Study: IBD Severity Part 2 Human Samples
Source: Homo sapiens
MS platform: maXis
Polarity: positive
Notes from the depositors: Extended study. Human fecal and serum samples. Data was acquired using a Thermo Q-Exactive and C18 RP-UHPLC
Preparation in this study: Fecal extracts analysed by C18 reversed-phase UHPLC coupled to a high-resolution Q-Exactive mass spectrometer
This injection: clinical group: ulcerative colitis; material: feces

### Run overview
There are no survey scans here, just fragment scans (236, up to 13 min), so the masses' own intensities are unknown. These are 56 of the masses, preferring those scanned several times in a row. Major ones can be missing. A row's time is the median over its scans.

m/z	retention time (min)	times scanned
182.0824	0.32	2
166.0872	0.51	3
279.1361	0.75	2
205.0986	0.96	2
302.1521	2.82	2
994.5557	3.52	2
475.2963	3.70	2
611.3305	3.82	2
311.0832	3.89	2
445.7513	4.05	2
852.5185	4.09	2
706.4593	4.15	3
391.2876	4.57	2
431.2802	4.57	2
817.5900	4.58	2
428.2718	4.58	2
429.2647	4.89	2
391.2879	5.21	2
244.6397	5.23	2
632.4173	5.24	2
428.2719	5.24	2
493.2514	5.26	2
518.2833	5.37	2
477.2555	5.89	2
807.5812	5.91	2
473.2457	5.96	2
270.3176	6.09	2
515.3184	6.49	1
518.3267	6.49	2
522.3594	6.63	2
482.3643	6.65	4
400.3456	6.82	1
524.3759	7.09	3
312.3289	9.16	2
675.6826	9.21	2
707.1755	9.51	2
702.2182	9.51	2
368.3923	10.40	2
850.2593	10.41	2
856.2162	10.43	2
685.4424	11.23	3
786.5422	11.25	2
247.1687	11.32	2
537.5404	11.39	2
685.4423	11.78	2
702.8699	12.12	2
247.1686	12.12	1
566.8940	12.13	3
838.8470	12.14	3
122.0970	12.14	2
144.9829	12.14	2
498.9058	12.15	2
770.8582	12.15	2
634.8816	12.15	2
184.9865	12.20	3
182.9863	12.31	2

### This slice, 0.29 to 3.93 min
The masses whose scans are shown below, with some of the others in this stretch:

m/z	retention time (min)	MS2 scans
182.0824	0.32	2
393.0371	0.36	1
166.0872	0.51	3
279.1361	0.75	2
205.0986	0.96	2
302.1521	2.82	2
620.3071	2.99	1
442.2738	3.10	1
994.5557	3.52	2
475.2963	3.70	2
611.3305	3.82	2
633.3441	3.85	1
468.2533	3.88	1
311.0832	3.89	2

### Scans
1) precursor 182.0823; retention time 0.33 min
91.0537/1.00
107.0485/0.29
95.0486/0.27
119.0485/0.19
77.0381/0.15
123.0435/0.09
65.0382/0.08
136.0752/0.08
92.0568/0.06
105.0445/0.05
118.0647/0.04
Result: [M+H]+ of Tyrosine (C9H11NO3); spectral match. NC(Cc1ccc(O)cc1)C(=O)O. Compound class: Organic acids and derivatives / Carboxylic acids and derivatives.
Assigned peaks:
65.0382: C5H5+
77.0381: C6H5+ phenyl
91.0537: C7H7+ benzyl/tropylium
95.0486: C6H7O+ from *c1ccc(O)cc1
107.0485: C7H7O+ hydroxybenzyl
118.0647: C8H8N+ (CH2O2 + H2O lost)
119.0485: C8H7O+ (CH5NO2 lost)
123.0435: C7H7O2+ (C2H5NO lost)
136.0752: C8H10NO+ tyrosine immonium

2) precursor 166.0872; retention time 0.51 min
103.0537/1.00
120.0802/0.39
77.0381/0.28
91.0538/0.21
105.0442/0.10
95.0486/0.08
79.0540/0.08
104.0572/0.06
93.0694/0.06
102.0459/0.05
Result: Phenylalanine, C9H11NO2, [M+H]+, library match (level 2). SMILES NC(Cc1ccccc1)C(=O)O. Compound class: Organic acids and derivatives / Carboxylic acids and derivatives.
Assigned peaks:
77.0381: C6H5+ phenyl
79.0540: C6H7+ from *c1ccccc1
91.0538: C7H7+ benzyl/tropylium
93.0694: C7H9+ from *Cc1ccccc1
103.0537: C8H7+ (CH5NO2 lost)
120.0802: C8H10N+ phenylalanine immonium

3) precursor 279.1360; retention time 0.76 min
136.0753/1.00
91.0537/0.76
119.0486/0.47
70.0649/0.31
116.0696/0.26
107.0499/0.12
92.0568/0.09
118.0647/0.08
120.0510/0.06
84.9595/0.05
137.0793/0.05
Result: [M+H]+ of C14H18N2O4. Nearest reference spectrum tyrosyl-proline, NC(Cc1ccc(O)cc1)C(=O)N1CCCC1C(=O)O; the fit is partial, so an isomer is as likely. Class: Organic acids and derivatives > Carboxylic acids and derivatives.
Assigned peaks:
70.0649: C4H8N+
91.0537: C7H7+
116.0696: C5H10NO2+
118.0647: C8H8N+
119.0486: C8H7O+
136.0753: C8H10NO+

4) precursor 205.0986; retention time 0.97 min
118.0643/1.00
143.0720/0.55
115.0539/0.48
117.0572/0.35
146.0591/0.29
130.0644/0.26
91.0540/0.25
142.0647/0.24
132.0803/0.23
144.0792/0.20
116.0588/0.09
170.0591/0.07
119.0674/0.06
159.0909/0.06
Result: Level 2: Tryptophan | C11H12N2O2 | [M+H]+ | NC(Cc1c[nH]c2ccccc12)C(=O)O No standard was run, so an isomer is possible. Compound class: Indoles and derivatives.
Assigned peaks:
91.0540: C7H7+
115.0539: C9H7+ (C2H6N2O2 lost)
117.0572: C8H7N+•
118.0643: C8H8N+ from *c1c[nH]c2ccccc12
130.0644: C9H8N+ indolylmethyl (quinolinium)
132.0803: C9H10N+ from *Cc1c[nH]c2ccccc12
142.0647: C10H8N+ (CH5NO2 lost)
143.0720: C10H9N+•
144.0792: C10H10N+ (CH3NO2 lost)
146.0591: C9H8NO+ (C2H5NO lost)
159.0909: C10H11N2+ tryptophan immonium
170.0591: C11H8NO+ (H2O + NH3 lost)

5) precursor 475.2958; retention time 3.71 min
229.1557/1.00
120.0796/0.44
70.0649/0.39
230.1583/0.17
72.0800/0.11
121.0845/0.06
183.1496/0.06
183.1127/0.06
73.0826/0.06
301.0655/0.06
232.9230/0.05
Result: Likely formula C25H38N4O5 ([M+H]+, ion C25H39N4O5+). Confidence 0.96.
Assigned peaks:
70.0649: C4H8N+
72.0800: C4H10N+
120.0796: C8H10N+
183.1127: C9H15N2O2+
229.1557: C14H19N3+•
Candidates for C25H38N4O5 [M+H]+, with the chance of each:
CCC(C)C(NC(=O)C1CCCN1C(=O)C(Cc1ccccc1)NC(=O)C(N)C(C)C)C(=O)O (in silico) (0.12)
CC(C)CC(NC(=O)C1CCCN1C(=O)C(Cc1ccccc1)NC(=O)C(N)C(C)C)C(=O)O (in silico) (0.05)
something else (0.83)

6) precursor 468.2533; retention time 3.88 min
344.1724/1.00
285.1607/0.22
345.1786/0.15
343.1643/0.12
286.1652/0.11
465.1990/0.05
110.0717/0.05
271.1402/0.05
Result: Ion formula C26H34N3O5+; adduct and structure open. May be an in-source fragment. Confidence 0.92.
Assigned peaks:
286.1652: C17H22N2O2+•
343.1643: C19H23N2O4+
344.1724: C19H24N2O4+•

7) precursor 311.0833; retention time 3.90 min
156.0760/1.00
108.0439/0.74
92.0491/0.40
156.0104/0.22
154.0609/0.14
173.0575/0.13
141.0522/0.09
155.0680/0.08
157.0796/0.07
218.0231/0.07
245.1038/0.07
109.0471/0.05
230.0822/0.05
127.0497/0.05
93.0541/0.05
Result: Putatively Sulfadimethoxine (C12H14N4O4S, [M+H]+): c1(N)ccc(S(=O)(=O)Nc2cc(OC)nc(OC)n2)cc1 The spectrum does not separate it from Sulfadoxine (COc1ncnc(NS(=O)(=O)c2ccc(N)cc2)c1OC). Class: Benzene and substituted derivatives.
Assigned peaks:
92.0491: C6H6N+
108.0439: C6H6NO+
127.0497: C5H7N2O2+
154.0609: C6H8N3O2+
156.0104: C6H6NO2S+
156.0760: C6H10N3O2+
173.0575: C9H7N3O+•

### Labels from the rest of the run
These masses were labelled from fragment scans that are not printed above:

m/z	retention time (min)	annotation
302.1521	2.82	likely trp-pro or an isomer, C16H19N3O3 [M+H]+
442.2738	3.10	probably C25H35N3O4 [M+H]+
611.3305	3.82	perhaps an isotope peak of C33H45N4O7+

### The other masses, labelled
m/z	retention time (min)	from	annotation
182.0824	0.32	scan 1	putatively Tyrosine, C9H11NO3 [M+H]+
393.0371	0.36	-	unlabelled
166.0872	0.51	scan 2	putatively Phenylalanine, C9H11NO2 [M+H]+
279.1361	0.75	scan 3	tentatively tyrosyl-proline or an isomer, C14H18N2O4 [M+H]+
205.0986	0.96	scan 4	putatively Tryptophan, C11H12N2O2 [M+H]+
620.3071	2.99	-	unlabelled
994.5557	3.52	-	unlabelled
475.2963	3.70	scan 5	probably C25H38N4O5 [M+H]+
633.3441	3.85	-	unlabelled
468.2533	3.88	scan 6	probably C26H34N3O5+
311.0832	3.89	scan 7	putatively Sulfadimethoxine or an isomer, C12H14N4O4S [M+H]+, often an added standard